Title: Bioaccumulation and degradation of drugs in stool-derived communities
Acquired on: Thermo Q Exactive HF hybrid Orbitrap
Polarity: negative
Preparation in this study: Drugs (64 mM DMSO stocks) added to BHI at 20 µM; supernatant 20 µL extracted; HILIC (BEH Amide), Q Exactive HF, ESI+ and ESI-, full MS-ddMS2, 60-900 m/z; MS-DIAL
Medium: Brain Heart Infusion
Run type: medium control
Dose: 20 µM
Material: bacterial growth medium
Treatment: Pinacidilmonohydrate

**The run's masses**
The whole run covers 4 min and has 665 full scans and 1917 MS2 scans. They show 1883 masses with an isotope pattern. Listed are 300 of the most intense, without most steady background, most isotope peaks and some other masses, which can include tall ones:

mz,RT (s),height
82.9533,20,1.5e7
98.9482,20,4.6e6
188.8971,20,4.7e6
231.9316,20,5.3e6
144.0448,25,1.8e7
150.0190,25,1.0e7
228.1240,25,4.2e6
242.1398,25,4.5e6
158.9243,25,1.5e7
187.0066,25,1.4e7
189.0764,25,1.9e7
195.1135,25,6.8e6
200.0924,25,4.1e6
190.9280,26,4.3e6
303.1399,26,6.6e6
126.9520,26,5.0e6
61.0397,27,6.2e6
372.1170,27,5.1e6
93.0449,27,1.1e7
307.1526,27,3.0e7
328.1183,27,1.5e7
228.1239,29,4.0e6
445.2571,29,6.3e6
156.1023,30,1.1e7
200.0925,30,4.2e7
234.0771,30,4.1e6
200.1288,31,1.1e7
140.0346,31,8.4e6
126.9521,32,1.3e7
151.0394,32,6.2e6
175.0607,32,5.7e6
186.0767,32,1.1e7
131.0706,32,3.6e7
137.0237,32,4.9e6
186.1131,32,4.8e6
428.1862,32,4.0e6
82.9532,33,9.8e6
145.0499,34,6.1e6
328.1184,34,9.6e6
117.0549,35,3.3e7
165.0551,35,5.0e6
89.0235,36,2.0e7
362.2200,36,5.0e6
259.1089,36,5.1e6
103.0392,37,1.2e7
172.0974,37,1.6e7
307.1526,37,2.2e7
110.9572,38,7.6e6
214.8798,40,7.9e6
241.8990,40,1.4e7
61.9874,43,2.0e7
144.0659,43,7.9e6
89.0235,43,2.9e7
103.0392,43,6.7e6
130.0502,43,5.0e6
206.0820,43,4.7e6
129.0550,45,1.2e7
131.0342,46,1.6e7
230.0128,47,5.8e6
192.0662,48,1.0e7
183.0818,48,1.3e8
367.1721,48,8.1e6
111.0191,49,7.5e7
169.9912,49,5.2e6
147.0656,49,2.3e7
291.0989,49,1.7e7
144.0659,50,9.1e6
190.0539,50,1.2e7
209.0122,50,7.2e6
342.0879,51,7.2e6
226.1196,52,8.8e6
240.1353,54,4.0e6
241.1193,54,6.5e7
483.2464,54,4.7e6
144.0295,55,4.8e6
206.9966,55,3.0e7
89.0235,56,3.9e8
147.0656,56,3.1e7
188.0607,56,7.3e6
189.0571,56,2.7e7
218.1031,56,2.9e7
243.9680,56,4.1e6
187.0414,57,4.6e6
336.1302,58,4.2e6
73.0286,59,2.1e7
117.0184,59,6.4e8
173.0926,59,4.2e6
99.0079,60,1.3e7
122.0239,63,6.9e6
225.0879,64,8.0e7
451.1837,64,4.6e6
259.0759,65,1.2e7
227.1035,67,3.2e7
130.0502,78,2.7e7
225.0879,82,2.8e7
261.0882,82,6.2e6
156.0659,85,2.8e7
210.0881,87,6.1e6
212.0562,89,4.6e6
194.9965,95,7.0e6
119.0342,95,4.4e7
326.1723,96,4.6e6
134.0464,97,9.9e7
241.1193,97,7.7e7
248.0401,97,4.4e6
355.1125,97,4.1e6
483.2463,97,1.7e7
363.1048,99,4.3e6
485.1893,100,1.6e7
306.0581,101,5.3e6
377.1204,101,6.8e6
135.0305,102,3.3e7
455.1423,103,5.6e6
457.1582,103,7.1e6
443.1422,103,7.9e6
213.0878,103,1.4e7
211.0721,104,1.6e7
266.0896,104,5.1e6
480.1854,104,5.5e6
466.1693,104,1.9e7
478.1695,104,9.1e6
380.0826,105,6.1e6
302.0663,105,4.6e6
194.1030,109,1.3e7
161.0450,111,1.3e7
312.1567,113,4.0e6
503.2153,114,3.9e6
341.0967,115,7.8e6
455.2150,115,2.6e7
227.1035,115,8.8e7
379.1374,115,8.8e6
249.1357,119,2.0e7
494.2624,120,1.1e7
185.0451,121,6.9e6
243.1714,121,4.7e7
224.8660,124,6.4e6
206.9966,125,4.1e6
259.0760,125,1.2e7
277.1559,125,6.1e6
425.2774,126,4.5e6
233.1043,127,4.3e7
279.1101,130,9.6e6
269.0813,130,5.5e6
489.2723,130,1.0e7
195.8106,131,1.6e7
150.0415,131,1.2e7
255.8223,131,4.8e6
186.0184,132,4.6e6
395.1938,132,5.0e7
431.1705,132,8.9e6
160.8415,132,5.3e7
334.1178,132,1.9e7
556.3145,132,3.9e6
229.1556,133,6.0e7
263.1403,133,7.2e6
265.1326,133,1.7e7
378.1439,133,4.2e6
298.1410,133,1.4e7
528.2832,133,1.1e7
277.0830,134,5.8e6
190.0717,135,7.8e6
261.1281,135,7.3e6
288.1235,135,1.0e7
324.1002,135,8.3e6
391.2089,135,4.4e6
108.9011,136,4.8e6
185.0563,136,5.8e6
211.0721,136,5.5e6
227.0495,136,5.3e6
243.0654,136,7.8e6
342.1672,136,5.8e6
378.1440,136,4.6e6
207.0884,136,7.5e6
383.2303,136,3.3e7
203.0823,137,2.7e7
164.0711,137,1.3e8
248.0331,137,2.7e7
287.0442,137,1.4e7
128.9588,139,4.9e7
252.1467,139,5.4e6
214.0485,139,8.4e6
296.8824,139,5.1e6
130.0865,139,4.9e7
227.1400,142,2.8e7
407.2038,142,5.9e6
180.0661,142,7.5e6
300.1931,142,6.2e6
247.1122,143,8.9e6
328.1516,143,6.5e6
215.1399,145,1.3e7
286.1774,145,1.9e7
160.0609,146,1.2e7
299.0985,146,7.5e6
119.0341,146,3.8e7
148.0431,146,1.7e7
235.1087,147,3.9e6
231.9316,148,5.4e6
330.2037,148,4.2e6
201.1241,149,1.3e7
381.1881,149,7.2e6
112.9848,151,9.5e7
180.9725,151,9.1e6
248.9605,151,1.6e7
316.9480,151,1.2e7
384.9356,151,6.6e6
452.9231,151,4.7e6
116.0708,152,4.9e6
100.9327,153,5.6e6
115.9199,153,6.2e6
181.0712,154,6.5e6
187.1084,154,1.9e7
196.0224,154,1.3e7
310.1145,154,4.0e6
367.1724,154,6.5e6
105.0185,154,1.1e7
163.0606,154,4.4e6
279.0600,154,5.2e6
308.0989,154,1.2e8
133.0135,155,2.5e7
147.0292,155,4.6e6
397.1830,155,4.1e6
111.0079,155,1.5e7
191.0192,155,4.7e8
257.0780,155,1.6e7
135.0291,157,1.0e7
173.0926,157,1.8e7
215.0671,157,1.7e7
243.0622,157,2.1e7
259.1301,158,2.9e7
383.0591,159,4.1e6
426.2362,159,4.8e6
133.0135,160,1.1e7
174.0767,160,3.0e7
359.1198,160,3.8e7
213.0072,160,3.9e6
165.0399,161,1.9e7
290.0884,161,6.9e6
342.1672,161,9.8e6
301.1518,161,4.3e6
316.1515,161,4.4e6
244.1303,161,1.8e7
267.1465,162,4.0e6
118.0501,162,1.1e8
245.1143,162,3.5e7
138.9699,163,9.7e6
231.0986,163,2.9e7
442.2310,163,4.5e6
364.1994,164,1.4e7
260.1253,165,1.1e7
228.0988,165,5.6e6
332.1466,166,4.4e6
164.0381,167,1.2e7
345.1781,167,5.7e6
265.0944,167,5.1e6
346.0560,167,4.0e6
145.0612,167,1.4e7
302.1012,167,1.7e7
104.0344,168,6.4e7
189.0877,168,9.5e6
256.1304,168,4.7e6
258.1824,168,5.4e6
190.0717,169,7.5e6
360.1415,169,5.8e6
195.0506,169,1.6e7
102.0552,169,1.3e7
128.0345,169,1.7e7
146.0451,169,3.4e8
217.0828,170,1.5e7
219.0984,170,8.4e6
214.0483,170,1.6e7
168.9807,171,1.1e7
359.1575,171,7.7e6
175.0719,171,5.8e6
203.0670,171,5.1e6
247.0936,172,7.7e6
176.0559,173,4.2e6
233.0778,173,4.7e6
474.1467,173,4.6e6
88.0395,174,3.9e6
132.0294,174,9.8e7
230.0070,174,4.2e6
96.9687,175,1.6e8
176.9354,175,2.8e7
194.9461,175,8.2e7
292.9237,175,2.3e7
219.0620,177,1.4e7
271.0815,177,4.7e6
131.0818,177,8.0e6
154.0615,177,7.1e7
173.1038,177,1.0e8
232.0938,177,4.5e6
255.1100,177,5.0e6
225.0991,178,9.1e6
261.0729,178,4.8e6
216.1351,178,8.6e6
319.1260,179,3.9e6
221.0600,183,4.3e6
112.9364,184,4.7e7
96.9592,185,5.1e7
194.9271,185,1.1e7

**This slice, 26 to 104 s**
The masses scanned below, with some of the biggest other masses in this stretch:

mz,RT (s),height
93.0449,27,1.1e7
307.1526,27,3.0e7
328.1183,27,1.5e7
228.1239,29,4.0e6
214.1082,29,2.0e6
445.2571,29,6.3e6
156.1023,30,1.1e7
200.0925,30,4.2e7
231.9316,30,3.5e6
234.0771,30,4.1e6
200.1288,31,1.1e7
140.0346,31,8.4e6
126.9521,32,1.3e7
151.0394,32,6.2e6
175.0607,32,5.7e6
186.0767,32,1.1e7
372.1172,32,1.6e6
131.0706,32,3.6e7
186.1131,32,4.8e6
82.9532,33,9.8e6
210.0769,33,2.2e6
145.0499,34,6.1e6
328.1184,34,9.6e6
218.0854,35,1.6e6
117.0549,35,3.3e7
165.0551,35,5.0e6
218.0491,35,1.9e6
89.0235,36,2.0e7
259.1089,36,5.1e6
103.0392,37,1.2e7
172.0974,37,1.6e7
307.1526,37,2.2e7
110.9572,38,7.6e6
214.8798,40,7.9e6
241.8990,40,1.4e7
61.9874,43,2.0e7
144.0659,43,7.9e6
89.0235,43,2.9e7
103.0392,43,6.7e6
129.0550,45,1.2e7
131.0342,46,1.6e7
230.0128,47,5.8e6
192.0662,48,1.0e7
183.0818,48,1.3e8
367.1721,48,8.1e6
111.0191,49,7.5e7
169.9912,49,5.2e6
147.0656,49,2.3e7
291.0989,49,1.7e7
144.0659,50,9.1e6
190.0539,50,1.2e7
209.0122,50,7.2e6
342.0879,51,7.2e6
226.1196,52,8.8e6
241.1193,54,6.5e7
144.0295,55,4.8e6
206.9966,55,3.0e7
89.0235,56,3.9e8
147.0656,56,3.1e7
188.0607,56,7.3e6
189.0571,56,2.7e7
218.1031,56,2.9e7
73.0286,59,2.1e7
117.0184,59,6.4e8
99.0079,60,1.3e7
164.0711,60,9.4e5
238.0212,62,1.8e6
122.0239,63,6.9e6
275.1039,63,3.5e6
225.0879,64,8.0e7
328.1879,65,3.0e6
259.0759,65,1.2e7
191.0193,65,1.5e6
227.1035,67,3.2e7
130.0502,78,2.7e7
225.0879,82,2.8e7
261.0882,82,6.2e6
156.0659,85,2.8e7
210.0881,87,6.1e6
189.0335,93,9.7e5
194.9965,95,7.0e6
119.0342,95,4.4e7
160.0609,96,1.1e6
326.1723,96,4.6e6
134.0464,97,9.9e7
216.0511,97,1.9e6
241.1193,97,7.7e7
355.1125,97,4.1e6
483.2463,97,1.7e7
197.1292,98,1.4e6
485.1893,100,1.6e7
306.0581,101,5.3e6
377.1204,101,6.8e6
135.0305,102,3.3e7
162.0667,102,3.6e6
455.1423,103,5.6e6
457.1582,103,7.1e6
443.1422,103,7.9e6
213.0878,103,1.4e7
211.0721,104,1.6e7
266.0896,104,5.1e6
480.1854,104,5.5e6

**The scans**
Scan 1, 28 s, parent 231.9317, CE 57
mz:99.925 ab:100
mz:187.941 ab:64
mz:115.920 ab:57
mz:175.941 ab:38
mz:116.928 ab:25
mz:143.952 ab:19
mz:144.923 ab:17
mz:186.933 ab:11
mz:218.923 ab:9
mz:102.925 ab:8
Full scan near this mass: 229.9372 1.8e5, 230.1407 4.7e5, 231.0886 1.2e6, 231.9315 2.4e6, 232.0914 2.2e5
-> Reads as inorganic or metal-containing ion.

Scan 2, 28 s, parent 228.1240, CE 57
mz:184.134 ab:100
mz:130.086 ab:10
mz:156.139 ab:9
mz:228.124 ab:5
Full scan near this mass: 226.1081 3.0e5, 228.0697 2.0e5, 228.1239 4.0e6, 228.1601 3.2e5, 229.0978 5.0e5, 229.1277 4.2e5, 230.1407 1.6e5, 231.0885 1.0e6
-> Ion C11H18NO4-, likely [M-H]- of C11H19NO4; structure open.
Assigned peaks: 130.086 C6H12NO2-; 156.139 C9H18NO-; 184.134 C10H18NO2-; 228.124 C11H18NO4- precursor

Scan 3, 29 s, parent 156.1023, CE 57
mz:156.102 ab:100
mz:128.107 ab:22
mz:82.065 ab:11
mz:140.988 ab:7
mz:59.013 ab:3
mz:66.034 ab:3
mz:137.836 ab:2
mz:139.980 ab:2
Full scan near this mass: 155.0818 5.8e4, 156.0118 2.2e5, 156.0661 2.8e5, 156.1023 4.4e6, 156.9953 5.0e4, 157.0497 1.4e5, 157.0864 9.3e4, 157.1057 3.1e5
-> The ion is C8H14NO2-.
Assigned peaks: 59.013 C2H3O2-; 66.034 C4H4N-; 82.065 C5H8N-; 128.107 C7H14NO-; 156.102 C8H14NO2- precursor

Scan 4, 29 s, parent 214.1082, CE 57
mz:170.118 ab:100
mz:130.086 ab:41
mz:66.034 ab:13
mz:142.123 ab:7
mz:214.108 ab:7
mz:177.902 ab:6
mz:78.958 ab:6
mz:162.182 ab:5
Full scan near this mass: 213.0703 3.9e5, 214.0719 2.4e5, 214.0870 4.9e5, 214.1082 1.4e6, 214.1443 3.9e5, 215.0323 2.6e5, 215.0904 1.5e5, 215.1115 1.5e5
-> Ion C10H16NO4-, likely [M-H]- of C10H17NO4; structure open.
Ranked candidates for C10H17NO4 [M-H]-: 4-methyl-2-(2-oxobutanoylamino)pentanoic acid, CCC(=O)C(=O)NC(CC(C)C)C(=O)O 0.24; Dihydrokainic acid, CC(C)C1CNC(C(=O)O)C1CC(=O)O 0.04; 4-methyl-2-(4-oxobutanoylamino)pentanoic acid, CC(C)CC(NC(=O)CCC=O)C(=O)O 0.04; CCC(=O)C(=O)NC(C(=O)O)C(C)CC (in silico) 0.03; none of these 0.65
Assigned peaks: 66.034 C4H4N-; 130.086 C6H12NO2-; 142.123 C8H16NO-; 170.118 C9H16NO2-; 214.108 C10H16NO4- precursor

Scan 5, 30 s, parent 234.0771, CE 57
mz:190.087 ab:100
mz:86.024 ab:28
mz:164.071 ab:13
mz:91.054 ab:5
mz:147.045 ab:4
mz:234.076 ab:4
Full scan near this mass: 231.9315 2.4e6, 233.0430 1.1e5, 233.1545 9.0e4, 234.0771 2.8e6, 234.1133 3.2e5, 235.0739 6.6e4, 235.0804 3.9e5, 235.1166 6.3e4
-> Ion C12H12NO4-, likely [M-H]- of C12H13NO4; structure open.
Ranked candidates for C12H13NO4 [M-H]-: 2-(2-oxopropanoylamino)-3-phenylpropanoic acid, CC(=O)C(=O)NC(Cc1ccccc1)C(=O)O 0.29; 2-[[(2S)-oxirane-2-carbonyl]amino]-3-phenylpropanoic acid, O=C(O)C(Cc1ccccc1)NC(=O)C1CO1 0.05; 2-(2-carboxyethylideneamino)-3-phenylpropanoic acid, O=C(O)CC=NC(Cc1ccccc1)C(=O)O 0.04; none of these 0.62
Assigned peaks: 86.024 C3H4NO2-; 91.054 C7H7-; 147.045 C9H7O2-; 164.071 C9H10NO2-; 190.087 C11H12NO2-; 234.076 C12H12NO4- precursor

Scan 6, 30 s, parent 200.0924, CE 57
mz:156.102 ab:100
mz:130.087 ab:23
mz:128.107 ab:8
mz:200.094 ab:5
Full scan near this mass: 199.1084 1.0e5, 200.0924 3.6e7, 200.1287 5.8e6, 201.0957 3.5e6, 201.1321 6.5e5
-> Ion C9H14NO4-, likely [M-H]- of C9H15NO4; structure open.
Ranked candidates for C9H15NO4 [M-H]-: 4-methyl-2-(2-oxopropanoylamino)pentanoic acid, CC(=O)C(=O)NC(CC(C)C)C(=O)O 0.10; none of these 0.90
Assigned peaks: 128.107 C7H14NO-; 130.087 C6H12NO2-; 156.102 C8H14NO2-

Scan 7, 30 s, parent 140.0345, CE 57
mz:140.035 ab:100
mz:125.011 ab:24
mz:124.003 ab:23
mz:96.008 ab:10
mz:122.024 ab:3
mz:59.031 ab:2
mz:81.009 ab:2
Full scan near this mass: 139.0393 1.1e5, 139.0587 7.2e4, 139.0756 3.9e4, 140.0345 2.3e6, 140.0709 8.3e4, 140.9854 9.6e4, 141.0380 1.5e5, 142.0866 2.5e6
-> Ion C6H6NO3-, likely [M-H]- of C6H7NO3; structure open.
Assigned peaks: 96.008 C4H2NO2-; 122.024 C6H4NO2-; 140.035 C6H6NO3- precursor

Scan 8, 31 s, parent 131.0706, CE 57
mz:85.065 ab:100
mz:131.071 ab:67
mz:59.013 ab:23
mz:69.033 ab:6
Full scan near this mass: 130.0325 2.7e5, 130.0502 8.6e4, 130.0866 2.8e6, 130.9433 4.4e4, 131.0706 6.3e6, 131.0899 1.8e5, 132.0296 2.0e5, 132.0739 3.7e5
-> The ion is C6H11O3-.
Assigned peaks: 59.013 C2H3O2-; 69.033 C4H5O-; 85.065 C5H9O-; 131.071 C6H11O3- precursor

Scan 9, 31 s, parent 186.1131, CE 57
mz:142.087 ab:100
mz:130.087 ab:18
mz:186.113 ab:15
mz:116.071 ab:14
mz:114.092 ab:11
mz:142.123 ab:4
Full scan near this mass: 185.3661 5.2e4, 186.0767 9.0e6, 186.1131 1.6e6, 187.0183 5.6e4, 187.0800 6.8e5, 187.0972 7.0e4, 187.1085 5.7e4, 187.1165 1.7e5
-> Ion C9H16NO3-, likely [M-H]- of C9H17NO3; structure open. Likely class: Carboxylic acids and derivatives.
Assigned peaks: 114.092 C6H12NO-; 116.071 C5H10NO2-; 130.087 C6H12NO2-; 142.087 C7H12NO2-; 142.123 C8H16NO-; 186.113 C9H16NO3- precursor

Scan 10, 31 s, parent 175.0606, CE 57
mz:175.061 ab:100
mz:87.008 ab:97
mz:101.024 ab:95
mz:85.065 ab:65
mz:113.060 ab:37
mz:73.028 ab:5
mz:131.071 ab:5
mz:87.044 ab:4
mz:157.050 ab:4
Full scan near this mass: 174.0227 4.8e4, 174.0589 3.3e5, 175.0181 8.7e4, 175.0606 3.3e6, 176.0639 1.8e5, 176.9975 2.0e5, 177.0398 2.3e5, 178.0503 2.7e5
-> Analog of 3-Hydroxyglutaric acid (O=C(O)CC(O)CC(=O)O); mass difference +28.0313, +C2H4. 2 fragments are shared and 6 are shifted. Ion C7H11O5-, neutral C7H12O5. Treat the relationship as a lead only.
Assigned peaks: 73.028 C3H5O2-; 85.065 C5H9O-; 87.008 C3H3O3-; 87.044 C4H7O2-; 101.024 C4H5O3-; 113.060 C6H9O2-; 131.071 C6H11O3-; 157.050 C7H9O4-; 175.061 C7H11O5- precursor

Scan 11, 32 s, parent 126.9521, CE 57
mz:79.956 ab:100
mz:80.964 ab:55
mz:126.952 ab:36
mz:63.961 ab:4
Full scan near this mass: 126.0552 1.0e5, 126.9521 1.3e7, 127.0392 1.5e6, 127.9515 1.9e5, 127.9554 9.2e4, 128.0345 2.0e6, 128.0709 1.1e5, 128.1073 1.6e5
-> Ion CH3O3S2-, likely [M-H]- of CH4O3S2; structure open.
Ranked candidates for CH4O3S2 [M-H]-: sulfanylmethanesulfonic acid, O=S(=O)(O)CS 0.38; sulfosulfanylmethane, CSS(=O)(=O)O 0.37; none of these 0.25
Assigned peaks: 80.964 HO3S-; 126.952 CH3O3S2- precursor

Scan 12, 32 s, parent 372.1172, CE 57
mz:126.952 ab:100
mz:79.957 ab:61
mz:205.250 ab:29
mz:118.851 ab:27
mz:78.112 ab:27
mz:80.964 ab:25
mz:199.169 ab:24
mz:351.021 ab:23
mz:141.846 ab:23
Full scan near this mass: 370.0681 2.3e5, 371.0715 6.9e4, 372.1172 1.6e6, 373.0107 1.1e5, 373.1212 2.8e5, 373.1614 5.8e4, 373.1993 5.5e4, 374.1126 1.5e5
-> No confident match or formula.

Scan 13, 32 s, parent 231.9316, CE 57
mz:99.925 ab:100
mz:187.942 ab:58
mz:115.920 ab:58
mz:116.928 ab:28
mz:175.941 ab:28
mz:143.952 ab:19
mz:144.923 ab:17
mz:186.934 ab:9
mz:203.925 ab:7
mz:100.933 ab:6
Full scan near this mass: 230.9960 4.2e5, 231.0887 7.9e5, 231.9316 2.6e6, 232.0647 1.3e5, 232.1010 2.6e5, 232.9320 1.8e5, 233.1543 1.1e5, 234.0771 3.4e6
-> Reads as inorganic or metal-containing ion.

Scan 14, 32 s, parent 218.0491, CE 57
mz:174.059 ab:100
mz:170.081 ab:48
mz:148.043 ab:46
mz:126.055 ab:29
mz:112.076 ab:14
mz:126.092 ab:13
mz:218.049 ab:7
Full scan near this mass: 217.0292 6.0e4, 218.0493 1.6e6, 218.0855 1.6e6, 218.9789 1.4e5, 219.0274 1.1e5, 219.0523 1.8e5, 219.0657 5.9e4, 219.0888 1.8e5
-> Ion C8H12NO4S-, likely [M-H]- of C8H13NO4S; structure open. Likely class: Carboxylic acids and derivatives.
Ranked candidates for C8H13NO4S [M-H]-: CSCCC(NC(=O)C(C)=O)C(=O)O (in silico) 0.21; none of these 0.79
Assigned peaks: 112.076 C6H10NO-; 126.055 C6H8NO2-; 126.092 C7H12NO-; 148.043 C5H10NO2S-; 170.081 C8H12NO3-; 174.059 C7H12NO2S-; 218.049 C8H12NO4S- precursor

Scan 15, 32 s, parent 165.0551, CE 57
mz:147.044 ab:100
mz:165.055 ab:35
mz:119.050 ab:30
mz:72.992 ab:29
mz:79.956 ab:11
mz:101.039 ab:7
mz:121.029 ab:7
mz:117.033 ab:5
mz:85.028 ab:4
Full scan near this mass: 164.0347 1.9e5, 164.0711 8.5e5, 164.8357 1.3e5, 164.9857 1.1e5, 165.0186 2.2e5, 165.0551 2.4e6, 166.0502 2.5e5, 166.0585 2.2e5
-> Neutral formula C9H10O3 ([M-H]-); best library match 3-phenyllactic acid, SMILES O=C(O)C(O)Cc1ccccc1.
Assigned peaks: 72.992 C2HO3-; 101.039 C8H5-; 117.033 C8H5O-; 119.050 C8H7O-; 147.044 C9H7O2-; 165.055 C9H9O3- precursor

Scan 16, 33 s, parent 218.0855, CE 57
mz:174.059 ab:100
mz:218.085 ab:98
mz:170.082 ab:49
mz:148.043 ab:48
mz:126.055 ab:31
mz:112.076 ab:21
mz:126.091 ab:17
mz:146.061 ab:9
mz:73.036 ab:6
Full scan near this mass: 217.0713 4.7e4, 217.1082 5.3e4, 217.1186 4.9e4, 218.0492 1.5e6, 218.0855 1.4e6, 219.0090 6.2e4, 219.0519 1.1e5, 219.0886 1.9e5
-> Ion C9H16NO3S-, likely [M-H]- of C9H17NO3S; structure open.
Ranked candidates for C9H17NO3S [M-H]-: Met-C4:0, CCCC(=O)NC(CCSC)C(=O)O 0.44; 2-(2-methylpropanoylamino)-4-methylsulfanylbutanoic acid, CSCCC(NC(=O)C(C)C)C(=O)O (in silico) 0.05; CSCCC(NC(C)CC=O)C(=O)O (in silico) 0.04; none of these 0.47
Assigned peaks: 112.076 C6H10NO-; 126.055 C6H8NO2-; 126.091 C7H12NO-; 146.061 C9H8NO-; 148.043 C5H10NO2S-; 170.082 C8H12NO3-; 174.059 C7H12NO2S-; 218.085 C9H16NO3S- precursor

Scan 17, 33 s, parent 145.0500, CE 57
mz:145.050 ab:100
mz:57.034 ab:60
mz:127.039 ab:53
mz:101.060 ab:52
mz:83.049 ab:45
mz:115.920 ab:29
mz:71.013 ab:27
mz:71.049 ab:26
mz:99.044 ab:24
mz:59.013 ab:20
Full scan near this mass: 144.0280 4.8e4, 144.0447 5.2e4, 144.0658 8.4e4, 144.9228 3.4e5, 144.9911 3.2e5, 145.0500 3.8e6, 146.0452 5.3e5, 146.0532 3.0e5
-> The ion is C6H9O4-.
Assigned peaks: 57.034 C3H5O-; 59.013 C2H3O2-; 71.013 C3H3O2-; 71.049 C4H7O-; 83.049 C5H7O-; 99.044 C5H7O2-; 101.060 C5H9O2-; 127.039 C6H7O3-; 145.050 C6H9O4- precursor

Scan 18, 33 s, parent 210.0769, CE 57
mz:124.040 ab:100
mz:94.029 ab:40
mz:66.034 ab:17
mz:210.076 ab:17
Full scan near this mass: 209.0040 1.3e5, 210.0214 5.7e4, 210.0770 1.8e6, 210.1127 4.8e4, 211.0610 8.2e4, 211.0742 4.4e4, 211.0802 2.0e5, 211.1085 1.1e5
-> The ion is C10H12NO4-.
Assigned peaks: 66.034 C4H4N-; 94.029 C5H4NO-; 124.040 C6H6NO2-; 210.076 C10H12NO4- precursor

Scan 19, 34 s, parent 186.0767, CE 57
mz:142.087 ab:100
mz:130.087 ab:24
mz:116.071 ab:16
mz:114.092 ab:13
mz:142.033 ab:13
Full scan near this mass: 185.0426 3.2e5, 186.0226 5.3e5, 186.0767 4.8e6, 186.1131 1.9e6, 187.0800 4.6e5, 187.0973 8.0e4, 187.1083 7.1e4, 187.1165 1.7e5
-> Ion C8H12NO4-, likely [M-H]- of C8H13NO4; structure open.
Ranked candidates for C8H13NO4 [M-H]-: 3-methyl-2-(2-oxopropanoylamino)butanoic acid, CC(=O)C(=O)NC(C(=O)O)C(C)C 0.13; CCC(C)C(NC(=O)C=O)C(=O)O (in silico) 0.06; CC(C)CC(NC(=O)C=O)C(=O)O (in silico) 0.04; CC(C)C(=O)C(=O)NC(C)C(=O)O (in silico) 0.03; none of these 0.74
Assigned peaks: 114.092 C6H12NO-; 116.071 C5H10NO2-; 130.087 C6H12NO2-; 142.087 C7H12NO2-

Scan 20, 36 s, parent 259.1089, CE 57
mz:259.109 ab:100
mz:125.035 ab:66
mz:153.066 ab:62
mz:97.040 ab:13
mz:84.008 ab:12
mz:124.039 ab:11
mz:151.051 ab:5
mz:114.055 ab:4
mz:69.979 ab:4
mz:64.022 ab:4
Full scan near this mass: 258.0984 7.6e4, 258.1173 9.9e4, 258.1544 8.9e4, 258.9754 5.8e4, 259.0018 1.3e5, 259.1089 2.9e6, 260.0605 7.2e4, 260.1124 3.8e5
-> cyclo(tyrosyl-prolyl), C14H16N2O3, [M-H]-, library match (level 2). SMILES O=C1C(Cc2ccc(O)cc2)N=C(O)C2CCCN12.
Assigned peaks: 84.008 C3H2NO2-; 97.040 C4H5N2O-; 124.039 C6H6NO2-; 125.035 C5H5N2O2-; 153.066 C7H9N2O2-; 259.109 C14H15N2O3- precursor

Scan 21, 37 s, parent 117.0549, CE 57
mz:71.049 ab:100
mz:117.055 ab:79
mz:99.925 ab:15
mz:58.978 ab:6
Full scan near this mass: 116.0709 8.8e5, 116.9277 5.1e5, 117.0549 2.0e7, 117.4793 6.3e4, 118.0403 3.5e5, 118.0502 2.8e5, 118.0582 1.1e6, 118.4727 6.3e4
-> The ion is C5H9O3-.
Assigned peaks: 71.049 C4H7O-; 117.055 C5H9O3- precursor

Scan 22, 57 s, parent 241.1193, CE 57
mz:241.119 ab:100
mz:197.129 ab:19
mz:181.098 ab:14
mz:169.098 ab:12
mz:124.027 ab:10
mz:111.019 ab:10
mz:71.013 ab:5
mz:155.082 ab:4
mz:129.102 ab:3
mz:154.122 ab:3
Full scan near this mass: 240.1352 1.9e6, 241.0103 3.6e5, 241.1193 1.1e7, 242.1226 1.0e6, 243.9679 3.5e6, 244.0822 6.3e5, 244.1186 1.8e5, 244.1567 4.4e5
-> The ion is C11H17N2O4-.
Assigned peaks: 71.013 C3H3O2-; 111.019 C4H3N2O2-; 129.102 C6H13N2O-; 154.122 C9H16NO-; 155.082 C7H11N2O2-; 169.098 C8H13N2O2-; 181.098 C9H13N2O2-; 197.129 C10H17N2O2-; 241.119 C11H17N2O4- precursor

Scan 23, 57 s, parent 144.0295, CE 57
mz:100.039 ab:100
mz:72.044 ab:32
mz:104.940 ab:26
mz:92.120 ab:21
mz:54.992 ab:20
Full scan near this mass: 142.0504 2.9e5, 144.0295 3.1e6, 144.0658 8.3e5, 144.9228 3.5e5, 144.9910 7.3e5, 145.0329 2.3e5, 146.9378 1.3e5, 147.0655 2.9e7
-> The ion is C5H6NO4-.
Assigned peaks: 72.044 C3H6NO-; 100.039 C4H6NO2-

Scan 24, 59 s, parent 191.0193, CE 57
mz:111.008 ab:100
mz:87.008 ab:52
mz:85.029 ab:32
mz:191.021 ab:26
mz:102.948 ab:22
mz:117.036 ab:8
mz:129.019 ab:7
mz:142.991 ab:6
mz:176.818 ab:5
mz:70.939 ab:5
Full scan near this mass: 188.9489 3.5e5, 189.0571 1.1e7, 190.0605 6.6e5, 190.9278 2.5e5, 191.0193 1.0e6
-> Level 2: Citric acid | C6H8O7 | [M-H]- | O=C(O)CC(O)(CC(=O)O)C(=O)O.
Assigned peaks: 85.029 C4H5O2-; 87.008 C3H3O3-; 111.008 C5H3O3-; 129.019 C5H5O4-; 191.021 C6H7O7- precursor

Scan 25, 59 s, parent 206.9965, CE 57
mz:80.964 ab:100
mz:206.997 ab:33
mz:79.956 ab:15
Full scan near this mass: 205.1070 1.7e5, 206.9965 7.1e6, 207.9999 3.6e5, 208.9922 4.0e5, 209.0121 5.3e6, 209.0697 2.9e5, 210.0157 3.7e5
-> Ion C6H7O6S-, likely [M-H]- of C6H8O6S; structure open.
Ranked candidates for C6H8O6S [M-H]-: hydroxy-[5-(hydroxymethyl)furan-2-yl]methanesulfonic acid, O=S(=O)(O)C(O)c1ccc(CO)o1 0.31; 2-(2,5-dioxooxolan-3-yl)ethanesulfonic acid, O=C1CC(CCS(=O)(=O)O)C(=O)O1 0.05; (4-methyl-2,5-dioxooxolan-3-yl)methanesulfonic acid, CC1C(=O)OC(=O)C1CS(=O)(=O)O 0.05; 4.5-Dimethyl-3-hydroxy-2,5-dihydrofuran-2-one sulfate, CC1=C(OS(=O)(=O)O)C(=O)OC1C 0.03; none of these 0.56
Assigned peaks: 80.964 HO3S-; 206.997 C6H7O6S- precursor

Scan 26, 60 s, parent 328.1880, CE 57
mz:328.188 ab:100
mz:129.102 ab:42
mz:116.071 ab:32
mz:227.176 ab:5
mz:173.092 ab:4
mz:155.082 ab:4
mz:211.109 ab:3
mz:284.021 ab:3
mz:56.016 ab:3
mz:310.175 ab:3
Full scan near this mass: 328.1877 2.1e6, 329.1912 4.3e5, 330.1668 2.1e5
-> The ion is C15H26N3O5-.
Assigned peaks: 116.071 C5H10NO2-; 129.102 C6H13N2O-; 155.082 C7H11N2O2-; 173.092 C7H13N2O3-; 227.176 C12H23N2O2-; 310.175 C15H24N3O4-; 328.188 C15H26N3O5- precursor

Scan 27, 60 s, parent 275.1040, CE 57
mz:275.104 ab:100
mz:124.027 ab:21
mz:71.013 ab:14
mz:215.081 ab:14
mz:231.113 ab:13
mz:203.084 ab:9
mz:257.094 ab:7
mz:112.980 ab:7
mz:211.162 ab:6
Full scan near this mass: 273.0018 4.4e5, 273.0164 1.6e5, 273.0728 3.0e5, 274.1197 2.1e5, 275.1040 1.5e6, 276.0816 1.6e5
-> The ion is C14H15N2O4-.
Assigned peaks: 71.013 C3H3O2-; 215.081 C12H11N2O2-; 231.113 C13H15N2O2-; 275.104 C14H15N2O4- precursor

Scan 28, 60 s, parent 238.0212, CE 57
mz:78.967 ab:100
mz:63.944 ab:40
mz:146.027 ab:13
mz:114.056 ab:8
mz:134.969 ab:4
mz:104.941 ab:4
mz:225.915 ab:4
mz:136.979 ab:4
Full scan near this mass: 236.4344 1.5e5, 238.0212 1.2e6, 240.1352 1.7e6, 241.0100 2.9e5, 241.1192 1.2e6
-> Ion C7H12NO4S2-, likely [M-H]- of C7H13NO4S2; structure open.
Ranked candidates for C7H13NO4S2 [M-H]-: CSSCC(NC(=O)C(C)O)C(=O)O (in silico) 0.08; CSSCC(NC(C)C(=O)O)C(=O)O (in silico) 0.07; none of these 0.85
Assigned peaks: 78.967 CH3S2-; 114.056 C5H8NO2-; 146.027 C5H8NO2S-

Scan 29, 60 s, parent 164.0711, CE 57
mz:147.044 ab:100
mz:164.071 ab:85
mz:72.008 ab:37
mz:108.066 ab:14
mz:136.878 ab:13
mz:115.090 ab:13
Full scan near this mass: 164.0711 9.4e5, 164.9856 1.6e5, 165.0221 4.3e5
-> Ion C9H10NO2-, likely [M-H]- of C9H11NO2; structure open.
Ranked candidates for C9H11NO2 [M-H]-: Phenylalanine, NC(Cc1ccccc1)C(=O)O 0.41; none of these 0.59
Assigned peaks: 72.008 C2H2NO2-; 147.044 C9H7O2-; 164.071 C9H10NO2- precursor

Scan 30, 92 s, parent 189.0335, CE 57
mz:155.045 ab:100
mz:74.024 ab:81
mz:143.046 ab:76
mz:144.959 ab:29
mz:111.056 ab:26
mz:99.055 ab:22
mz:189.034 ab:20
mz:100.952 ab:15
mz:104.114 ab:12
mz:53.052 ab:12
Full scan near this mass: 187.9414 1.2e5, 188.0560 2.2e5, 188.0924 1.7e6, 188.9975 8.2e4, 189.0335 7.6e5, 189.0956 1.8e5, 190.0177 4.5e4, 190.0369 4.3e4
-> Ion C6H9N2O3S-, likely [M-H]- of C6H10N2O3S; structure open.
Ranked candidates for C6H10N2O3S [M-H]-: 2-[[(4R)-1,3-thiazolidine-4-carbonyl]amino]acetic acid, O=C(O)CNC(=O)C1CSCN1 (in silico) 0.23; none of these 0.77
Assigned peaks: 74.024 C2H4NO2-; 99.055 C4H7N2O-; 111.056 C5H7N2O-; 143.046 C5H7N2O3-; 155.045 C6H7N2O3-; 189.034 C6H9N2O3S- precursor

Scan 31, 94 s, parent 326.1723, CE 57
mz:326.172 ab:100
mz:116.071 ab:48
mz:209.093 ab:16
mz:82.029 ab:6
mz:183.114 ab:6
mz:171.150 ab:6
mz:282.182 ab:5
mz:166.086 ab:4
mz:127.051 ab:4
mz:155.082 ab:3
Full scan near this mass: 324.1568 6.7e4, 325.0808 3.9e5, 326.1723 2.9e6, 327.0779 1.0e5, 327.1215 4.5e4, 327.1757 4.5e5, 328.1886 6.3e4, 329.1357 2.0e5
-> The ion is C15H24N3O5-.
Assigned peaks: 82.029 C4H4NO-; 116.071 C5H10NO2-; 127.051 C5H7N2O2-; 155.082 C7H11N2O2-; 166.086 C9H12NO2-; 171.150 C9H19N2O-; 183.114 C9H15N2O2-; 209.093 C10H13N2O3-; 282.182 C14H24N3O3-; 326.172 C15H24N3O5- precursor

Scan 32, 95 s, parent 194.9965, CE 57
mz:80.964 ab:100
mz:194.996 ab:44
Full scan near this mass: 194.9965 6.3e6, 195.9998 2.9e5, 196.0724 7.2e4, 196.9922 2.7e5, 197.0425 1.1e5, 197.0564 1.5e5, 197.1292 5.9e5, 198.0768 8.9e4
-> Ion C5H7O6S-, likely [M-H]- of C5H8O6S; structure open.
Ranked candidates for C5H8O6S [M-H]-: O=C(O)C(=O)CCCS(=O)(=O)O (in silico) 0.07; 2-oxo-4-sulfopentanoic acid, CC(CC(=O)C(=O)O)S(=O)(=O)O 0.05; COC(=O)C(=O)CCS(=O)(=O)O (in silico) 0.03; none of these 0.85
Assigned peaks: 80.964 HO3S-; 194.996 C5H7O6S- precursor

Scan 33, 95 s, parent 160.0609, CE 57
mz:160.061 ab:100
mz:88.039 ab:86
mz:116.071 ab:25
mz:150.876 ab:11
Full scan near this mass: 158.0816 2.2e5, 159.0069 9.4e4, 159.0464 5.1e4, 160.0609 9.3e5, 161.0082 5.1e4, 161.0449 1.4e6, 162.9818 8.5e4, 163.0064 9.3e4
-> Ion C6H10NO4-, likely [M-H]- of C6H11NO4; structure open.
Ranked candidates for C6H11NO4 [M-H]-: 3-(2-carboxyethylamino)propanoic acid, O=C(O)CCNCCC(=O)O 0.13; Alanopine, CC(NC(C)C(=O)O)C(=O)O 0.03; none of these 0.84
Assigned peaks: 88.039 C3H6NO2-; 116.071 C5H10NO2-; 160.061 C6H10NO4- precursor

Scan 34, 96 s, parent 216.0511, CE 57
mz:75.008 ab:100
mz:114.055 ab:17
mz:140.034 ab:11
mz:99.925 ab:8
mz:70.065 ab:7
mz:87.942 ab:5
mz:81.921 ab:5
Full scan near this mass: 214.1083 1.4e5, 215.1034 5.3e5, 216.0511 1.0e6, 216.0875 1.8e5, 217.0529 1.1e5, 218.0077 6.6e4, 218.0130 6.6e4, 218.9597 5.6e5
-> Ion C8H10NO6-, likely [M-H]- of C8H11NO6; structure open.
Ranked candidates for C8H11NO6 [M-H]-: O=C(O)COC(=O)N1CCCC1C(=O)O (in silico) 0.15; none of these 0.85
Assigned peaks: 70.065 C4H8N-; 75.008 C2H3O3-; 114.055 C5H8NO2-; 140.034 C6H6NO3-

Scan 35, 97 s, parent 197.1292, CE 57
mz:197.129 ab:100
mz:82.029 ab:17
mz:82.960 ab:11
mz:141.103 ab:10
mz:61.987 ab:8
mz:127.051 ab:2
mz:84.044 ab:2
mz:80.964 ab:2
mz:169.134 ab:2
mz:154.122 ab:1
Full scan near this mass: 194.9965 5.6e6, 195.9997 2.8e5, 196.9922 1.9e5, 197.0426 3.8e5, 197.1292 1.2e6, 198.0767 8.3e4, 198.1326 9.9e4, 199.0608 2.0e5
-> The ion is C10H17N2O2-.
Assigned peaks: 82.029 C4H4NO-; 84.044 C4H6NO-; 127.051 C5H7N2O2-; 141.103 C7H13N2O-; 154.122 C9H16NO-; 169.134 C9H17N2O-; 197.129 C10H17N2O2- precursor

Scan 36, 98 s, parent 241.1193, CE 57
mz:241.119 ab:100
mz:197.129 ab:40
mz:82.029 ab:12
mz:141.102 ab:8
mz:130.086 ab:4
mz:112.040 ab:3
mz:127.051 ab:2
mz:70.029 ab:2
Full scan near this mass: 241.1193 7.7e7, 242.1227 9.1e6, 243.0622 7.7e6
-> Ion C11H17N2O4-, likely [M-H]- of C11H18N2O4; structure open. Likely class: Carboxylic acids and derivatives.
Ranked candidates for C11H18N2O4 [M-H]-: Pyroglutamylleucine, CC(C)CC(NC(=O)C1CCC(=O)N1)C(=O)O 0.41; PyroglutamylIsoleucine, CCC(C)C(NC(=O)C1CCC(=O)N1)C(=O)O 0.28; 2-[(5-oxopyrrolidine-2-carbonyl)amino]hexanoic acid, CCCCC(NC(=O)C1CCC(=O)N1)C(=O)O 0.05; none of these 0.26
Assigned peaks: 70.029 C3H4NO-; 82.029 C4H4NO-; 112.040 C5H6NO2-; 127.051 C5H7N2O2-; 130.086 C6H12NO2-; 141.102 C7H13N2O-; 197.129 C10H17N2O2-; 241.119 C11H17N2O4- precursor

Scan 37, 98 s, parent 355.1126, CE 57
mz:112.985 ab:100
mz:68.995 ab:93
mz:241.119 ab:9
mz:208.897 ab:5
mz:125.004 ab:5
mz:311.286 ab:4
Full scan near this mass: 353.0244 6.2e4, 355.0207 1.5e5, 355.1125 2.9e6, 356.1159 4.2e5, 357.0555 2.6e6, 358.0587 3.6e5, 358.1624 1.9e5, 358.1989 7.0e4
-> Elutes with scan 36, and the two masses fit one molecule, C11H18N2O4, as [M-H]- there and [M+CF3COO]- here. The ion is then C13H18F3N2O6-.
Assigned peaks: 68.995 CF3-; 112.985 C2F3O2-

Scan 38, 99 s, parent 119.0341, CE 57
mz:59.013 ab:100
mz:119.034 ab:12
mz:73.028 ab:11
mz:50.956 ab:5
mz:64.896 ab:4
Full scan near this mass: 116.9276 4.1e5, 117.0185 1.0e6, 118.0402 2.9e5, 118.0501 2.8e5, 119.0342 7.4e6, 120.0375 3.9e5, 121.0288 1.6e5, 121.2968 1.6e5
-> The ion is C4H7O4-.
Assigned peaks: 59.013 C2H3O2-; 73.028 C3H5O2-; 119.034 C4H7O4- precursor

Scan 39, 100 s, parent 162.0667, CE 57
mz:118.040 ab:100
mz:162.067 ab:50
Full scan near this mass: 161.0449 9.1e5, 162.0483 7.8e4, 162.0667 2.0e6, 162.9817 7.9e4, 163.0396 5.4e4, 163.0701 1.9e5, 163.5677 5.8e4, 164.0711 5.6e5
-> Best ion formula, uncertain: C8H8N3O-.
Assigned peaks: 118.040 C6H4N3-; 162.067 C8H8N3O- precursor

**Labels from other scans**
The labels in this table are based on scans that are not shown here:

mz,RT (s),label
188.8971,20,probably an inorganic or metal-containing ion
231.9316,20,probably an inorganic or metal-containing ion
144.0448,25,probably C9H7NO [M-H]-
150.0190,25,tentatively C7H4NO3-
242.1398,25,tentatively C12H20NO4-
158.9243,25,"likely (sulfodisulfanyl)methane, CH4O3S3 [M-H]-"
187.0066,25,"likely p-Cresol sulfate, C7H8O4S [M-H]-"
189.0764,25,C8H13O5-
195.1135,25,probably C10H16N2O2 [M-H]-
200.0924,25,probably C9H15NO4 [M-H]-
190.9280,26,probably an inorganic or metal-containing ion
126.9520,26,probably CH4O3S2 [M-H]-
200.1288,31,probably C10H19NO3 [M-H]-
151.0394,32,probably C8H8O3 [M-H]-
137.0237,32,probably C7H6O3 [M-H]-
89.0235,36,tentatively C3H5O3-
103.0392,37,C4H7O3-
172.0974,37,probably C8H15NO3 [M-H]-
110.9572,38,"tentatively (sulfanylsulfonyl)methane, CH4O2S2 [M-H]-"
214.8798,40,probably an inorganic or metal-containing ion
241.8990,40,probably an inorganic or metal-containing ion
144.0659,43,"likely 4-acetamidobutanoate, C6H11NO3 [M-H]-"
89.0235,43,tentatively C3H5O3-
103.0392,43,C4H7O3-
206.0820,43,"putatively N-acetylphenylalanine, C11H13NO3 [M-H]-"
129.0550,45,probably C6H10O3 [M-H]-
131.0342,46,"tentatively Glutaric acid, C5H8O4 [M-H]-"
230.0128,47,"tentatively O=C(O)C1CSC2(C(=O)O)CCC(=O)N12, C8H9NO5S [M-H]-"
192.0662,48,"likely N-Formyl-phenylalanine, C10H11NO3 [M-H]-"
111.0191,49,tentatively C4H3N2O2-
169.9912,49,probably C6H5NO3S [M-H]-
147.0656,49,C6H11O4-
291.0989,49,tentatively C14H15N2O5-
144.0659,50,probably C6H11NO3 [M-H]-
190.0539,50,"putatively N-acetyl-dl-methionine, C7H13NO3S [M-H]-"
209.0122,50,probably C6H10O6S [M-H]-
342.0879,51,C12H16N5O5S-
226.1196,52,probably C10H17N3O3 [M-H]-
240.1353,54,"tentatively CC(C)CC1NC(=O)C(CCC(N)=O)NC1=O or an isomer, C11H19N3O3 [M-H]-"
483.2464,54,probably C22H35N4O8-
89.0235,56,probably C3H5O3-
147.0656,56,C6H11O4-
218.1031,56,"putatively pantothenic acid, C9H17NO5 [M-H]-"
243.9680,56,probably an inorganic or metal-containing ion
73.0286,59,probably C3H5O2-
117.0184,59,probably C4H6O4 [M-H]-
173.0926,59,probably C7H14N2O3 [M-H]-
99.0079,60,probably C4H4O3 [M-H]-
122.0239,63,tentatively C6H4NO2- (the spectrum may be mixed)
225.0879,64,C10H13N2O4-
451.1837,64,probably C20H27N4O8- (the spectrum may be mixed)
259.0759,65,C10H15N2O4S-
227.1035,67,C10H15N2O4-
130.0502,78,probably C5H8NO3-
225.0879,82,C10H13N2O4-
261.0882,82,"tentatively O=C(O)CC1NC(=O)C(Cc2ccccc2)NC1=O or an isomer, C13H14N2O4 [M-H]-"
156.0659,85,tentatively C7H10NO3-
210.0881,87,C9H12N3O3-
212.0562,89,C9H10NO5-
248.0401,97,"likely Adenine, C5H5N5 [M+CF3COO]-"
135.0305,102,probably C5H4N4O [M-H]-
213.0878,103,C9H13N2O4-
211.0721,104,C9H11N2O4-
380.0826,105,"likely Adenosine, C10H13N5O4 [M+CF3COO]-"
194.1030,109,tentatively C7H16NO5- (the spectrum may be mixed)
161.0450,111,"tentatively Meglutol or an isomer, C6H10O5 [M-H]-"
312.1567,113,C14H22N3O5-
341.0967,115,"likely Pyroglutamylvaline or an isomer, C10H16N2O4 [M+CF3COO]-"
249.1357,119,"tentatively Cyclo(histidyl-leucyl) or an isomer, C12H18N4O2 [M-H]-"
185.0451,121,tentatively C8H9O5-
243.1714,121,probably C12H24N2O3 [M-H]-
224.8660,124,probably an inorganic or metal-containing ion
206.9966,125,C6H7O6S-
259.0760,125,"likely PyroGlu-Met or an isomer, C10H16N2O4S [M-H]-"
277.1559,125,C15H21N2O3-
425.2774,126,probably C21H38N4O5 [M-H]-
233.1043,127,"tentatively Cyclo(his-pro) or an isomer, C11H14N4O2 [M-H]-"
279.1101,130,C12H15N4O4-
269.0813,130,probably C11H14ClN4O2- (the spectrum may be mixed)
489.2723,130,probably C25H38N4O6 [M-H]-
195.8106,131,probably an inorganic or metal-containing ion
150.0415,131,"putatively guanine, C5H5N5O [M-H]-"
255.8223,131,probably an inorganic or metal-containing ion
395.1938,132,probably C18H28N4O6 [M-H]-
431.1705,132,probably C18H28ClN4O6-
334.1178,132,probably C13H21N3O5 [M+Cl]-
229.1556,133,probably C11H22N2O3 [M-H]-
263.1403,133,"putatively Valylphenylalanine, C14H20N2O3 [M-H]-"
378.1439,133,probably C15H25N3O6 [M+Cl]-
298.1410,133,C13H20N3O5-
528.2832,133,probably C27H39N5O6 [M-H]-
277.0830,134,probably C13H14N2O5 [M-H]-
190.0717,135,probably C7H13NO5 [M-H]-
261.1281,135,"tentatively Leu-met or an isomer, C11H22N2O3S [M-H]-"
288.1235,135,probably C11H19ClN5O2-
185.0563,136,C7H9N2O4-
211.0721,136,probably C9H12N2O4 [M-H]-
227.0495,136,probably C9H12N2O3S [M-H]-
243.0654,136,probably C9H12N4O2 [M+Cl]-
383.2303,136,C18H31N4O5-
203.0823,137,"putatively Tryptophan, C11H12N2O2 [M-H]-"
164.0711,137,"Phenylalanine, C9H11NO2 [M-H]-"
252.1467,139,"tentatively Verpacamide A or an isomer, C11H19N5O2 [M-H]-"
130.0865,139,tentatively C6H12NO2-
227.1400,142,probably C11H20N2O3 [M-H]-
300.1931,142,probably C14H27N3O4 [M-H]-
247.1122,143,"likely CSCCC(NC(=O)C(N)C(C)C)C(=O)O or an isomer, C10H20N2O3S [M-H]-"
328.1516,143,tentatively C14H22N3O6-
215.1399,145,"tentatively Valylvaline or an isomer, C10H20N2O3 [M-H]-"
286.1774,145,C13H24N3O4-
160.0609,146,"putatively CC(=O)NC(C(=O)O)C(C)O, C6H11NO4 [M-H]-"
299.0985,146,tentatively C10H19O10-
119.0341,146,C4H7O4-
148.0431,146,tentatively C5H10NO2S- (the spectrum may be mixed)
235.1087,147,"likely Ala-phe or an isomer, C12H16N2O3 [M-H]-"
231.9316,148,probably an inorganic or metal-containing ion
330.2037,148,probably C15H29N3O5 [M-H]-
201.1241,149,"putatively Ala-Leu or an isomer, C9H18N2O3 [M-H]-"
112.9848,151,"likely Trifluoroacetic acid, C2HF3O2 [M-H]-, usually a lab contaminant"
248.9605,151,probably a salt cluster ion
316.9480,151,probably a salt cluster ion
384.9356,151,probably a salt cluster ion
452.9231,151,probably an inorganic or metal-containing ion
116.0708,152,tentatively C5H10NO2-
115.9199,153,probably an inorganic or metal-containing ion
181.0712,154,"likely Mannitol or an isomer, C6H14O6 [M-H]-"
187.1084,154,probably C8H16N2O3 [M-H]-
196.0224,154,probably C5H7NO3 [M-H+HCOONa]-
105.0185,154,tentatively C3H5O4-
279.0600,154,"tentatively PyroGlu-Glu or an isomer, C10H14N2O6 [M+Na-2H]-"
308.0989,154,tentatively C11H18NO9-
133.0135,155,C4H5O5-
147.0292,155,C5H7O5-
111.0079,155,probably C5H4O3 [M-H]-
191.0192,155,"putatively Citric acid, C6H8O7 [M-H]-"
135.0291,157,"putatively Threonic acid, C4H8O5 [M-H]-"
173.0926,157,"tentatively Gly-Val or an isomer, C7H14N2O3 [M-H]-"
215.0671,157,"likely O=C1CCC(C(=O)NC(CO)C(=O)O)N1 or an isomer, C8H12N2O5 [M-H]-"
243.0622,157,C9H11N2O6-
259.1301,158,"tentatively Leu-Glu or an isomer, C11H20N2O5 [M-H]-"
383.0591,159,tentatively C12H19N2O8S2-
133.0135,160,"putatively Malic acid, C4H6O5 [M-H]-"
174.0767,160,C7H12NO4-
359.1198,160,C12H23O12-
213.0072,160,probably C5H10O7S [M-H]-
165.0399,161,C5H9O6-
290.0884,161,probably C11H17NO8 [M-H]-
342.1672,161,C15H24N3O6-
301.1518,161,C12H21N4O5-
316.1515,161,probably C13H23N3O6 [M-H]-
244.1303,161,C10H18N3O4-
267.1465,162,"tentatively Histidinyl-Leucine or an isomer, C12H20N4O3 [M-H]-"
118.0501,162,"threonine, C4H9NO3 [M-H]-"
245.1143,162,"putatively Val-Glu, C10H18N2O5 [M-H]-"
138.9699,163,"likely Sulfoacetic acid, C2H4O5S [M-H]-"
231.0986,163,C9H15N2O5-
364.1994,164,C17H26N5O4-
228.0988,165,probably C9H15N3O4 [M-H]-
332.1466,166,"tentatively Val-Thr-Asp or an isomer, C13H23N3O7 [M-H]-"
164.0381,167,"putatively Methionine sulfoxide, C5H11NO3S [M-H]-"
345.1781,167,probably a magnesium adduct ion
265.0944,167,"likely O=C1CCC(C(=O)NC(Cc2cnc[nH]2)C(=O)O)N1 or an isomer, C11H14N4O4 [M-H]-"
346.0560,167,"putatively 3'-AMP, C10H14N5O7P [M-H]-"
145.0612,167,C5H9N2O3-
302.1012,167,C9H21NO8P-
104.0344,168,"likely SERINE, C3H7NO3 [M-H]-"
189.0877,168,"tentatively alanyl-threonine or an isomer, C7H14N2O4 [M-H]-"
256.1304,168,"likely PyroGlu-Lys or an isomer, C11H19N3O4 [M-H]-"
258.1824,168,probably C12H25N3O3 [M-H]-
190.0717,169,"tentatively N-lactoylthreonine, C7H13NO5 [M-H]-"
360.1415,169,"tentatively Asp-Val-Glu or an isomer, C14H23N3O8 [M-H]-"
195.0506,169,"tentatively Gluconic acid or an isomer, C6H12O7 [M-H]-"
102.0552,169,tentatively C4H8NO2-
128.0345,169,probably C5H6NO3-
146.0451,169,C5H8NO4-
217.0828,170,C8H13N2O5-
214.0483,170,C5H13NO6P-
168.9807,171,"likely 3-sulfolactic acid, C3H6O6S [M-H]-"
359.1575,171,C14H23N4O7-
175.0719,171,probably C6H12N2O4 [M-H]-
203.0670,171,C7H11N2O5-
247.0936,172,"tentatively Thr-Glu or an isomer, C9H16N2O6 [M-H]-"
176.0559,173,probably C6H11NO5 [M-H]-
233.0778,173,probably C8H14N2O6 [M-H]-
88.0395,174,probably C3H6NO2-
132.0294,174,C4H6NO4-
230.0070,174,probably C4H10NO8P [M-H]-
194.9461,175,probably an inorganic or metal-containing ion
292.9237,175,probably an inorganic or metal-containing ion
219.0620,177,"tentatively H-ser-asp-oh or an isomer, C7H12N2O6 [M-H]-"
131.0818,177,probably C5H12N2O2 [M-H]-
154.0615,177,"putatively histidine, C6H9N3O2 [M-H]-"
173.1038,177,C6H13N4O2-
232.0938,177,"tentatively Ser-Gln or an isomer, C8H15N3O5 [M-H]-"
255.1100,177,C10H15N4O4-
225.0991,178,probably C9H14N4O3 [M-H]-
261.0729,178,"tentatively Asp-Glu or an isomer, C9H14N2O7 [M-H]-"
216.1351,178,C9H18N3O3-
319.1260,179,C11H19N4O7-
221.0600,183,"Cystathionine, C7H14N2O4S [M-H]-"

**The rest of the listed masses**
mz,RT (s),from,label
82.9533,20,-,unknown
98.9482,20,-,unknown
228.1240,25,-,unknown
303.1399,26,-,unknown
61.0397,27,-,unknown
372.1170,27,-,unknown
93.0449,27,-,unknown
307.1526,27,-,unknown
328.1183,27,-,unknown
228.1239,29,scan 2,probably C11H19NO4 [M-H]-
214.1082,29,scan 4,probably C10H17NO4 [M-H]-
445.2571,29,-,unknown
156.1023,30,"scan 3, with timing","C8H14NO2-, probably an in-source fragment of the molecule that gives 200.0925 (C9H15NO4)"
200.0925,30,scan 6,probably C9H15NO4 [M-H]-
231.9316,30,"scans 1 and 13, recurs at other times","probably an inorganic or metal-containing ion (perhaps background, or a peak's tail)"
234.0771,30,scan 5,probably C12H13NO4 [M-H]-
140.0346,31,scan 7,probably C6H7NO3 [M-H]-
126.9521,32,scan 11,probably CH4O3S2 [M-H]-
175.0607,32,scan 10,C7H11O5-
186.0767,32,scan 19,probably C8H13NO4 [M-H]-
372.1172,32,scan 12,unknown
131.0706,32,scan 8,C6H11O3-
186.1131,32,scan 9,probably C9H17NO3 [M-H]-
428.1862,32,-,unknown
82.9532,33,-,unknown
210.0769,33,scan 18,C10H12NO4-
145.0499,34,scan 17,C6H9O4-
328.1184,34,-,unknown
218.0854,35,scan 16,probably C9H17NO3S [M-H]-
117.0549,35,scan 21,C5H9O3-
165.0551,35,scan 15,"putatively 3-phenyllactic acid, C9H10O3 [M-H]-"
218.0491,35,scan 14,probably C8H13NO4S [M-H]-
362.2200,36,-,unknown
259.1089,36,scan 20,"putatively cyclo(tyrosyl-prolyl), C14H16N2O3 [M-H]-"
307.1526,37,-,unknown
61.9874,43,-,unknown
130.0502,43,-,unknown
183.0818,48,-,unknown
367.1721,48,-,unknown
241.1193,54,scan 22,C11H17N2O4-
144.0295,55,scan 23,C5H6NO4-
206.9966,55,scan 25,probably C6H8O6S [M-H]-
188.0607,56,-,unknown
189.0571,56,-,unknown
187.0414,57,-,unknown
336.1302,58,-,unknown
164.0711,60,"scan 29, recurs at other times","probably C9H11NO2 [M-H]- (perhaps background, or a peak's tail)"
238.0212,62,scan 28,probably C7H13NO4S2 [M-H]-
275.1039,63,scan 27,C14H15N2O4-
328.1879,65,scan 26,C15H26N3O5-
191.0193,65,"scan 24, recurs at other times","putatively Citric acid, C6H8O7 [M-H]- (perhaps background, or a peak's tail)"
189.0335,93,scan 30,probably C6H10N2O3S [M-H]-
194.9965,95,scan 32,probably C5H8O6S [M-H]-
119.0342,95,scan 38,C4H7O4-
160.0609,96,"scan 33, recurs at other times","probably C6H11NO4 [M-H]- (perhaps background, or a peak's tail)"
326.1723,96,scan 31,C15H24N3O5-
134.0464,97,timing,probably [M-H]- of the molecule that gives 248.0401 (likely Adenine)
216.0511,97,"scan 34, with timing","probably C8H11NO6 [M-H]-, though it may just be [M-H+CH3COONa]- of the molecule that gives 248.0401 (likely Adenine)"
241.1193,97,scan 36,probably C11H18N2O4 [M-H]-
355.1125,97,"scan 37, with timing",probably [M+CF3COO]- of the molecule that gives 241.1193 (C11H18N2O4)
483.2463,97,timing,probably [2M-H]- of the molecule that gives 241.1193 (C11H18N2O4)
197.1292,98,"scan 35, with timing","C10H17N2O2-, probably an in-source fragment of the molecule that gives 241.1193 (C11H18N2O4)"
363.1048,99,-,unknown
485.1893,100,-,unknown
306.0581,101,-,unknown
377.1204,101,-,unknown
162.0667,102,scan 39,tentatively C8H8N3O-
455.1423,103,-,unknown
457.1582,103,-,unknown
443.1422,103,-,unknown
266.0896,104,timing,probably [M-H]- of the molecule that gives 380.0826 (likely Adenosine)
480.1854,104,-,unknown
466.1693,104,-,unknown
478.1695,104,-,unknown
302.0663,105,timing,probably [M+Cl]- of the molecule that gives 380.0826 (likely Adenosine)
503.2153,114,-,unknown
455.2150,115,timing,probably [2M-H]- of the molecule that gives 341.0967 (likely Pyroglutamylvaline or an isomer)
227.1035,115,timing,probably [M-H]- of the molecule that gives 341.0967 (likely Pyroglutamylvaline or an isomer)
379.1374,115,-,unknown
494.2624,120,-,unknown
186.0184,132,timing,probably [M+Cl]- of the molecule that gives 150.0415 (putatively guanine)
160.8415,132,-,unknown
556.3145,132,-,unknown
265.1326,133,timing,probably [M+Cl]- of the molecule that gives 229.1556 (C11H22N2O3)
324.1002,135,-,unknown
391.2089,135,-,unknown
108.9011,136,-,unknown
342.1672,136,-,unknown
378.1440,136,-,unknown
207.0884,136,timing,probably [M-H]- of the molecule that gives 243.0654 (C9H12N4O2)
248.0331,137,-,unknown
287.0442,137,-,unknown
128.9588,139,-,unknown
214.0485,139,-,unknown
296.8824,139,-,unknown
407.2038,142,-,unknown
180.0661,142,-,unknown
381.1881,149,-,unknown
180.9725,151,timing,"probably [M-H+HCOONa]- of the molecule that gives 112.9848 (likely Trifluoroacetic acid), usually a lab contaminant"
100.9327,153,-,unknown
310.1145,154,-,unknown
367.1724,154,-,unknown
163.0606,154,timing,probably [M-H-H2O]- of the molecule that gives 181.0712 (likely Mannitol or an isomer)
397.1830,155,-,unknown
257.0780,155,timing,probably [M-H]- of the molecule that gives 279.0600 (tentatively PyroGlu-Glu or an isomer)
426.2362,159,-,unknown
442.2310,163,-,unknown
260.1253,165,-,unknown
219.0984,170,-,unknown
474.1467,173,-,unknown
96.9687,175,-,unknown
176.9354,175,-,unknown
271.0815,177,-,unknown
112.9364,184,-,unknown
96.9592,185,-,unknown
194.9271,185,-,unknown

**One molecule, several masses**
- At 30 s, 2 masses probably come from one molecule, C9H15NO4: 200.0925 [M-H]- and 156.1023 fragment.
- At 97 s, 2 masses probably come from one molecule, likely Adenine (C5H5N5): 248.0401 [M+CF3COO]- and 134.0464 [M-H]-.
- At 97 s, 4 masses probably come from one molecule, C11H18N2O4: 241.1193 [M-H]-, 355.1125 [M+CF3COO]-, 483.2463 [2M-H]- and 197.1292 fragment.
- At 105 s, 3 masses probably come from one molecule, likely Adenosine (C10H13N5O4): 380.0826 [M+CF3COO]-, 266.0896 [M-H]- and 302.0663 [M+Cl]-.
- At 115 s, 3 masses probably come from one molecule, likely Pyroglutamylvaline or an isomer (C10H16N2O4): 341.0967 [M+CF3COO]-, 227.1035 [M-H]- and 455.2150 [2M-H]-.
- At 131 s, 2 masses probably come from one molecule, putatively guanine (C5H5N5O): 150.0415 [M-H]- and 186.0184 [M+Cl]-.
- At 133 s, 2 masses probably come from one molecule, C11H22N2O3: 229.1556 [M-H]- and 265.1326 [M+Cl]-.
- At 136 s, 2 masses probably come from one molecule, C9H12N4O2: 243.0654 [M+Cl]- and 207.0884 [M-H]-.
- At 151 s, 2 masses probably come from one molecule, likely Trifluoroacetic acid (C2HF3O2), usually a lab contaminant: 112.9848 [M-H]- and 180.9725 [M-H+HCOONa]-.
- At 154 s, 2 masses probably come from one molecule, likely Mannitol or an isomer (C6H14O6): 181.0712 [M-H]- and 163.0606 [M-H-H2O]-.
- At 154 s, 2 masses probably come from one molecule, tentatively PyroGlu-Glu or an isomer (C10H14N2O6): 279.0600 [M+Na-2H]- and 257.0780 [M-H]-.